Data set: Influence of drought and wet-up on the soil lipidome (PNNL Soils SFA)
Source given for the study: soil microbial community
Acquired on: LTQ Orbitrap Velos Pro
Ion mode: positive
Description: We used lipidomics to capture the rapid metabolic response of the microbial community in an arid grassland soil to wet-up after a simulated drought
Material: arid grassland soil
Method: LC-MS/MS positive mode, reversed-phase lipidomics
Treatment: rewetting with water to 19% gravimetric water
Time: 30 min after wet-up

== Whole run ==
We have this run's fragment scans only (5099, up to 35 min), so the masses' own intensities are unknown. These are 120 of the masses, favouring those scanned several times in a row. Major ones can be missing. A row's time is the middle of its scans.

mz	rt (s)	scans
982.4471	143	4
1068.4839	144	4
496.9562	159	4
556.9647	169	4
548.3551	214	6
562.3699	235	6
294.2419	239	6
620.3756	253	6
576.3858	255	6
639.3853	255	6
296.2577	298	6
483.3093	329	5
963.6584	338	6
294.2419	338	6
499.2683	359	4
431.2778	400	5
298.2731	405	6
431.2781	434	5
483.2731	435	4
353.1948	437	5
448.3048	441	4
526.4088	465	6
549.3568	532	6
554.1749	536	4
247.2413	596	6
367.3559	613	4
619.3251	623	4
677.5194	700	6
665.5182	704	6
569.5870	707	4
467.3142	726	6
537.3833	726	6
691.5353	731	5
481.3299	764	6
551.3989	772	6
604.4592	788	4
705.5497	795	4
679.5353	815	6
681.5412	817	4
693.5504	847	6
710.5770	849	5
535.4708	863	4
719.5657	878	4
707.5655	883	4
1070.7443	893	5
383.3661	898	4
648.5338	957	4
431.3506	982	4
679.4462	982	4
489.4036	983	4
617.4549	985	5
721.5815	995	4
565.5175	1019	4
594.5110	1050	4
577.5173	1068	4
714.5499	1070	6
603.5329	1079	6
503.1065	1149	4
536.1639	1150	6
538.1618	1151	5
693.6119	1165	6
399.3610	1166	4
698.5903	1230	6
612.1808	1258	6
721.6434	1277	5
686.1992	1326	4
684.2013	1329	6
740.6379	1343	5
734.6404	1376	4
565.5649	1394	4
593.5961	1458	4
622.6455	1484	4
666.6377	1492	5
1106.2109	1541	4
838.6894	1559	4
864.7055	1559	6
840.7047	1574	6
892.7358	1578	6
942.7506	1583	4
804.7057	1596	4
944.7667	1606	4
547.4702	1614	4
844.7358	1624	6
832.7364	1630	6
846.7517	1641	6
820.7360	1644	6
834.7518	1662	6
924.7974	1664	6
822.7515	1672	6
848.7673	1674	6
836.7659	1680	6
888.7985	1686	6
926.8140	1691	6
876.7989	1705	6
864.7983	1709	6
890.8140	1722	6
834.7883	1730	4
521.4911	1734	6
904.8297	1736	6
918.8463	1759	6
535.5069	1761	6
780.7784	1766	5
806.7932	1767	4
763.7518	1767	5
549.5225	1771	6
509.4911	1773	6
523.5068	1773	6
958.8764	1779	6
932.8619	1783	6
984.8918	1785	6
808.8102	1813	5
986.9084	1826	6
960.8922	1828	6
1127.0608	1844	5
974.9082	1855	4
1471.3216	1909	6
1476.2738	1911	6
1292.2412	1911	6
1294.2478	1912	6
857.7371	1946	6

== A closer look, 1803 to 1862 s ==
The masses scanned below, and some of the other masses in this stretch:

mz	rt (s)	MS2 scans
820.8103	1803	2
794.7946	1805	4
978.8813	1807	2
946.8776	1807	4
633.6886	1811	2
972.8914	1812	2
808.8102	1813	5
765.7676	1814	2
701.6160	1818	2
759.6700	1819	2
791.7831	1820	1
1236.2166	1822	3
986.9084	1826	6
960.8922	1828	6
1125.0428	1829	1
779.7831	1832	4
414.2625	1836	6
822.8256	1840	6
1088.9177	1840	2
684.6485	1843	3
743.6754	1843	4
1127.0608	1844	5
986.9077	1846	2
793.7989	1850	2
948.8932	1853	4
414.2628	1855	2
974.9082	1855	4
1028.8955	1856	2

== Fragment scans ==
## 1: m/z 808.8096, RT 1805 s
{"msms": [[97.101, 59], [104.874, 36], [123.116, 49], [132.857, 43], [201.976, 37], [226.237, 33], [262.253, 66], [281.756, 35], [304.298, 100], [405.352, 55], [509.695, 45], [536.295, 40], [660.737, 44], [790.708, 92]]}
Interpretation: Best ion formula, uncertain: C52H106NO4+.

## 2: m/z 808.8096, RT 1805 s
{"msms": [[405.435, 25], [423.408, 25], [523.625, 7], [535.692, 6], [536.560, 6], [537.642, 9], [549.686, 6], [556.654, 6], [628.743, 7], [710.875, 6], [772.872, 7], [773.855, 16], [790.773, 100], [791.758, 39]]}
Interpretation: Best ion formula, uncertain: C52H106NO4+. A better scan would help confirm this.

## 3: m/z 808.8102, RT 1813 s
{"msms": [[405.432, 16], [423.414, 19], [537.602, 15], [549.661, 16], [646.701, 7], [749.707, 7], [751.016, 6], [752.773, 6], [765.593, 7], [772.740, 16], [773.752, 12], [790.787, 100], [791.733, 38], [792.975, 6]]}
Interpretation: Best ion formula, uncertain: C52H106NO4+.

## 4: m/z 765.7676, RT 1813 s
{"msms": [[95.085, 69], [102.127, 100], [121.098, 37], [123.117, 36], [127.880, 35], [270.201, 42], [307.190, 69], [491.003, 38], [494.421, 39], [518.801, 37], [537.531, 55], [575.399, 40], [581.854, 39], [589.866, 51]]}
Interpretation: Best ion formula, uncertain: C50H101O4+. A better scan would help confirm this.

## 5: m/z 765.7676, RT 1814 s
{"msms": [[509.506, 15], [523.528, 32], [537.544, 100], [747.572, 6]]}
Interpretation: Best ion formula, uncertain: C50H101O4+. A better scan would help confirm this. Some main peaks are unassigned, so the spectrum may be mixed.

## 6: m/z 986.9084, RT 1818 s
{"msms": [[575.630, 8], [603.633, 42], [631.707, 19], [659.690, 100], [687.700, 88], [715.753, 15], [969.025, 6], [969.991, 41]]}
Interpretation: Composition C63H120NO6+; not identified further. A better scan would help confirm this.
Peak formulas, by exact mass: m/z 631.707 C45H91+; m/z 687.700 C47H91O2+

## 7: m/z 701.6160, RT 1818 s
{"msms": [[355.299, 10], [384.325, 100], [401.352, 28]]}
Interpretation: [M+H]+ of C44H80N2O4; a weak lead is CCCCCCC(O)CCCCCCCCCCC(=O)NCc1cccc(CNC(=O)CCCCCCCCCCC(O)CCCCCC)c1 or something close to it. Class: Fatty Acyls.
Peak formulas, by exact mass: m/z 355.299 C25H39O+; m/z 384.325 C26H42NO+; m/z 401.352 C26H45N2O+

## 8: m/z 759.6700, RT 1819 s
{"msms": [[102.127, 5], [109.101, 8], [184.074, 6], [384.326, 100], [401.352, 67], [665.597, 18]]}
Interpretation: Small ions: 109.101 C8H13+, 102.127 C6H16N+. No formula scored well. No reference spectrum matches.

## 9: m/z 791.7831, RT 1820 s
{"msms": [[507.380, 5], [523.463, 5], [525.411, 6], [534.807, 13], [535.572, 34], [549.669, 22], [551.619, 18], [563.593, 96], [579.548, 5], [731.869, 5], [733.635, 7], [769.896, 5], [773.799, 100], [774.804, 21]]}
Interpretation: Best ion formula, uncertain: C52H103O4+. Another ion of the same compound would help confirm this.

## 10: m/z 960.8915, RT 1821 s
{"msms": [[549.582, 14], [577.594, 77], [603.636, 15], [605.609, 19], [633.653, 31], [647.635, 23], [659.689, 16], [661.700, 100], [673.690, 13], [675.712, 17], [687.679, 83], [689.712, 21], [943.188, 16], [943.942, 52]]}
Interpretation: Best ion formula, uncertain: C61H118NO6+.

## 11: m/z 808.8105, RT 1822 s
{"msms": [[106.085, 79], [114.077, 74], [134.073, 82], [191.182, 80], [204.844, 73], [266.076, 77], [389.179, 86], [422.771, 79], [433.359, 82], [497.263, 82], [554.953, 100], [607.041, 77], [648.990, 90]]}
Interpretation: Best ion formula, uncertain: C52H106NO4+. A better scan would help confirm this.

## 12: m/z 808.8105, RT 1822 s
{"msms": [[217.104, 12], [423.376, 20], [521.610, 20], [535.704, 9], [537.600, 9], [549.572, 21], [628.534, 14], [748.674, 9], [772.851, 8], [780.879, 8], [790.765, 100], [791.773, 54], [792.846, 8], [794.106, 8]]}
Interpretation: Best ion formula, uncertain: C52H106NO4+. A better scan would help confirm this.

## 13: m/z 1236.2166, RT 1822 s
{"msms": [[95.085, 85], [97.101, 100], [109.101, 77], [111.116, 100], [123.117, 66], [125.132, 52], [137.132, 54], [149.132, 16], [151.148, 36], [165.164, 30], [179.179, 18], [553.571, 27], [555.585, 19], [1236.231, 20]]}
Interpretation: Small ions: 165.164 C12H21+, 151.148 C11H19+, 149.132 C11H17+, 137.132 C10H17+, 125.132 C9H17+, 123.117 C9H15+, 111.116 C8H15+, 109.101 C8H13+, 97.101 C7H13+, 95.085 C7H11+. No formula scored well. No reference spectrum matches.

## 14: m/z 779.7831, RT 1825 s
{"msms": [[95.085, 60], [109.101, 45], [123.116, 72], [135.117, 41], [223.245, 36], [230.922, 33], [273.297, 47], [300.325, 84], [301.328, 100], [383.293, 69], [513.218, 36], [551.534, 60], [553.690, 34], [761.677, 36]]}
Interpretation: Best ion formula, uncertain: C51H103O4+. A better scan would help confirm this.

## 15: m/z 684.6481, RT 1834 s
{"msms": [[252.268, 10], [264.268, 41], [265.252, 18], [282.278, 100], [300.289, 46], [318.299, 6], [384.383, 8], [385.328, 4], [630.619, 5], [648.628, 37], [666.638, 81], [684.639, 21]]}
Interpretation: C42H86NO5+; most likely C42H85NO5 as [M+H]+. No structure assigned.
Peak formulas, by exact mass: m/z 252.268 C17H34N+; m/z 264.268 C18H34N+; m/z 265.252 C18H33O+; m/z 282.278 C18H36NO+; m/z 300.289 C18H38NO2+; m/z 318.299 C18H40NO3+; m/z 384.383 C24H50NO2+; m/z 385.328 C23H45O4+; m/z 630.619 C42H80NO2+ (loss of 3 H2O); m/z 648.628 C42H82NO3+ (loss of 2 H2O); m/z 666.638 C42H84NO4+ (loss of H2O)

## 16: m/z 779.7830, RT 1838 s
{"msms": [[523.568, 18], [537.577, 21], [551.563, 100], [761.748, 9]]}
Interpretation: Best ion formula, uncertain: C51H103O4+. A better scan would help confirm this. Some main peaks are unassigned, so the spectrum may be mixed.

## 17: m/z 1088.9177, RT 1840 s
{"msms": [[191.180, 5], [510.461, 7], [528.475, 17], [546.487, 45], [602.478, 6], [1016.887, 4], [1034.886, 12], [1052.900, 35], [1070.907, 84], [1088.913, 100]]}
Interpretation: Neutral losses: H2O to 1070.907, 2 H2O to 1052.900, 3 H2O to 1034.886. No formula scored well. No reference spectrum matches.

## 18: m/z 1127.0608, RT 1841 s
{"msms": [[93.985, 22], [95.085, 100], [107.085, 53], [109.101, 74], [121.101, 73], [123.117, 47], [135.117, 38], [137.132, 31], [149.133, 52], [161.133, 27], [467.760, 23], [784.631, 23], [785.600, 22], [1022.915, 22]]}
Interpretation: Best ion formula, uncertain: C73H140NO6+.
Peak formulas, by exact mass: m/z 95.085 C7H11+; m/z 107.085 C8H11+; m/z 109.101 C8H13+; m/z 121.101 C9H13+; m/z 123.117 C9H15+; m/z 135.117 C10H15+; m/z 137.132 C10H17+; m/z 149.133 C11H17+; m/z 161.133 C12H17+

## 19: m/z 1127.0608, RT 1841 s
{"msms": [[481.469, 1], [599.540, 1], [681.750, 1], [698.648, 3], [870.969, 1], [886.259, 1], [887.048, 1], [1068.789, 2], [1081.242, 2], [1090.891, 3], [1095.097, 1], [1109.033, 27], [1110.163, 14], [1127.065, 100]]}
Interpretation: Best ion formula, uncertain: C73H140NO6+.
Peak formulas, by exact mass: m/z 870.969 C61H124N+; m/z 1109.033 C73H136O6+•; m/z 1127.065 C73H140NO6+ precursor

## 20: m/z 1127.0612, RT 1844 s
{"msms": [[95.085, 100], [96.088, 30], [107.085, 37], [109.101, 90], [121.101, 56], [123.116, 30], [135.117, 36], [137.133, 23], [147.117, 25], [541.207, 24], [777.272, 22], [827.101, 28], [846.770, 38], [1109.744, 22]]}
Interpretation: C73H140NO6+; most likely C73H136O6 as [M+NH4]+. No structure assigned.
Peak formulas, by exact mass: m/z 95.085 C7H11+; m/z 107.085 C8H11+; m/z 109.101 C8H13+; m/z 121.101 C9H13+; m/z 123.116 C9H15+; m/z 135.117 C10H15+; m/z 137.133 C10H17+; m/z 147.117 C11H15+

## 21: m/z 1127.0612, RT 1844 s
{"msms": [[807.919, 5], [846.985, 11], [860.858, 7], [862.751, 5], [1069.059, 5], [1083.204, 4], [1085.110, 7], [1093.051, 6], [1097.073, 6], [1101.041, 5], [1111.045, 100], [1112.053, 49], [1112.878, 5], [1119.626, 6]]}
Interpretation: Best ion formula, uncertain: C73H140NO6+.
Peak formulas, by exact mass: m/z 1069.059 C71H138NO4+ (loss of C2H2O2); m/z 1111.045 C73H138O6+•

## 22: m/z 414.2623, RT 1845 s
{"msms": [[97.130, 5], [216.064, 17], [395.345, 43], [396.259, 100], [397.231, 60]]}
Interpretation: Best ion formula, uncertain: C25H36NO4+.

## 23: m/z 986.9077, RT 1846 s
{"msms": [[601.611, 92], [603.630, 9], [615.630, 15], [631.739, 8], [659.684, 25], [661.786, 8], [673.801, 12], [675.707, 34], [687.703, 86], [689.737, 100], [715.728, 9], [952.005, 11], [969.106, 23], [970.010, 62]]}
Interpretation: Composition C63H120NO6+; not identified further.

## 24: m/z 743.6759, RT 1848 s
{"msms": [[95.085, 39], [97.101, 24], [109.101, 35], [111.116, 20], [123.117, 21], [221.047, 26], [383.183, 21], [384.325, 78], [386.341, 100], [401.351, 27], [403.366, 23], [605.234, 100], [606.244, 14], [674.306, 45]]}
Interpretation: Small ions: 123.117 C9H15+, 111.116 C8H15+, 109.101 C8H13+, 97.101 C7H13+, 95.085 C7H11+. No formula scored well. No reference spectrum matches.

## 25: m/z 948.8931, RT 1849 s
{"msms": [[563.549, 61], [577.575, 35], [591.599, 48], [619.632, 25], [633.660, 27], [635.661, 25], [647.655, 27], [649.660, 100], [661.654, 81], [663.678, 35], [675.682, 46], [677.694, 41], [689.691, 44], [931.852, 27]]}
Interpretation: Best ion formula, uncertain: C60H118NO6+.

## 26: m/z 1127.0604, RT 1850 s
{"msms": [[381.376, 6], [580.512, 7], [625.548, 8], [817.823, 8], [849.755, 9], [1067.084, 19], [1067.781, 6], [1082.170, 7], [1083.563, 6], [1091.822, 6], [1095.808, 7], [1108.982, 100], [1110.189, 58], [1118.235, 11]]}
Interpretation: Best ion formula, uncertain: C73H140NO6+. A better scan would help confirm this.

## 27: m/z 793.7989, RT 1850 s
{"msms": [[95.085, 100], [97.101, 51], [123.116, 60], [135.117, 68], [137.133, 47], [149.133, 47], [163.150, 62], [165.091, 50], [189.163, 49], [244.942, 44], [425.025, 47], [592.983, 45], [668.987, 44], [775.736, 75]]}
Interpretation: Best ion formula, uncertain: C52H105O4+. A better scan would help confirm this.

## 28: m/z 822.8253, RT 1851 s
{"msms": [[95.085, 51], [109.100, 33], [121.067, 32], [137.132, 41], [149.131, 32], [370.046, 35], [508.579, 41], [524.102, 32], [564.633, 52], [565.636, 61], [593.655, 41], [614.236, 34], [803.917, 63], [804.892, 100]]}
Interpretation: Best ion formula, uncertain: C53H108NO4+. A better scan would help confirm this.

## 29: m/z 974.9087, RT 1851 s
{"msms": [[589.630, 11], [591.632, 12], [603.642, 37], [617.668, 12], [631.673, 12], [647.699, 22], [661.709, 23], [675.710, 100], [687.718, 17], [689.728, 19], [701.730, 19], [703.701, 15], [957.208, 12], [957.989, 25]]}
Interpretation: Best ion formula, uncertain: C62H120NO6+.

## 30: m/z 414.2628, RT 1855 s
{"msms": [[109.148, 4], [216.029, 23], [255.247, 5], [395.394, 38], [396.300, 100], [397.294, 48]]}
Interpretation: Composition C25H36NO4+; not identified further. A better scan would help confirm this. Some main peaks are unassigned, so the spectrum may be mixed.

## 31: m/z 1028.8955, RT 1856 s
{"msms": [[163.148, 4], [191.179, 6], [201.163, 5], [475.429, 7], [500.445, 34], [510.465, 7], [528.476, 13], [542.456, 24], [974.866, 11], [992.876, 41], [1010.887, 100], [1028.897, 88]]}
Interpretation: Neutral losses: H2O to 1010.887, 2 H2O to 992.876, 3 H2O to 974.866. No formula scored well. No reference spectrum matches.

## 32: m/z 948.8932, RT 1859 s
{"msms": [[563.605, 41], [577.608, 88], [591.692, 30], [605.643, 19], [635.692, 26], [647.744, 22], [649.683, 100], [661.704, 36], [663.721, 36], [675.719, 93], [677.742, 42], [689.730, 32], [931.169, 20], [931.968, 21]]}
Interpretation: Best ion formula, uncertain: C60H118NO6+.

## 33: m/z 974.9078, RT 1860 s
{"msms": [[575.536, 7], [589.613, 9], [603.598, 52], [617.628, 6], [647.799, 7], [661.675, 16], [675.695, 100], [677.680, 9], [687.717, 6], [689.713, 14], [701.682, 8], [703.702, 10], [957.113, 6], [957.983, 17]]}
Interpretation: Best ion formula, uncertain: C62H120NO6+.

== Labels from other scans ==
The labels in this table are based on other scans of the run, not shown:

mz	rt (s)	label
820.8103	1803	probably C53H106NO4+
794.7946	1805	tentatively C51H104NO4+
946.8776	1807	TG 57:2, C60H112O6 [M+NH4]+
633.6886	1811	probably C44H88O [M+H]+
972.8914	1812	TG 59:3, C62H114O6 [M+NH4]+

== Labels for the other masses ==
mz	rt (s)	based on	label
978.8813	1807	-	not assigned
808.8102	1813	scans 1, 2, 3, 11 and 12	tentatively C52H106NO4+
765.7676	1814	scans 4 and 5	tentatively C50H101O4+
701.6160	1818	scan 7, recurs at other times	tentatively CCCCCCC(O)CCCCCCCCCCC(=O)NCc1cccc(CNC(=O)CCCCCCCCCCC(O)CCCCCC)c1 or an isomer, C44H80N2O4 [M+H]+, usually a lab contaminant (perhaps background, or a peak's tail)
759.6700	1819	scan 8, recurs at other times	not assigned (perhaps background, or a peak's tail)
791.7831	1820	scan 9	tentatively C52H103O4+
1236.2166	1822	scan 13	not assigned
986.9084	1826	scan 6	probably C63H120NO6+
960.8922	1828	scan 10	tentatively C61H118NO6+
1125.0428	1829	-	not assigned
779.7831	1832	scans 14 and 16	tentatively C51H103O4+
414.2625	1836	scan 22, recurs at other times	tentatively C25H36NO4+ (perhaps background, or a peak's tail)
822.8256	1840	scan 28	tentatively C53H108NO4+
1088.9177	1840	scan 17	not assigned
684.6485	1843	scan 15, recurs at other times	probably C42H85NO5 [M+H]+ (perhaps background, or a peak's tail)
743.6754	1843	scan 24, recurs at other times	not assigned (perhaps background, or a peak's tail)
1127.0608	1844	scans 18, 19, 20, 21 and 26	probably C73H136O6 [M+NH4]+
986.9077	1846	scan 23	probably C63H120NO6+
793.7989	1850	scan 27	tentatively C52H105O4+
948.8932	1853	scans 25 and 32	tentatively C60H118NO6+
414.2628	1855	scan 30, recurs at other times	probably C25H36NO4+ (the spectrum may be mixed) (perhaps background, or a peak's tail)
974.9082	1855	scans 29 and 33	tentatively C62H120NO6+
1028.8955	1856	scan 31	not assigned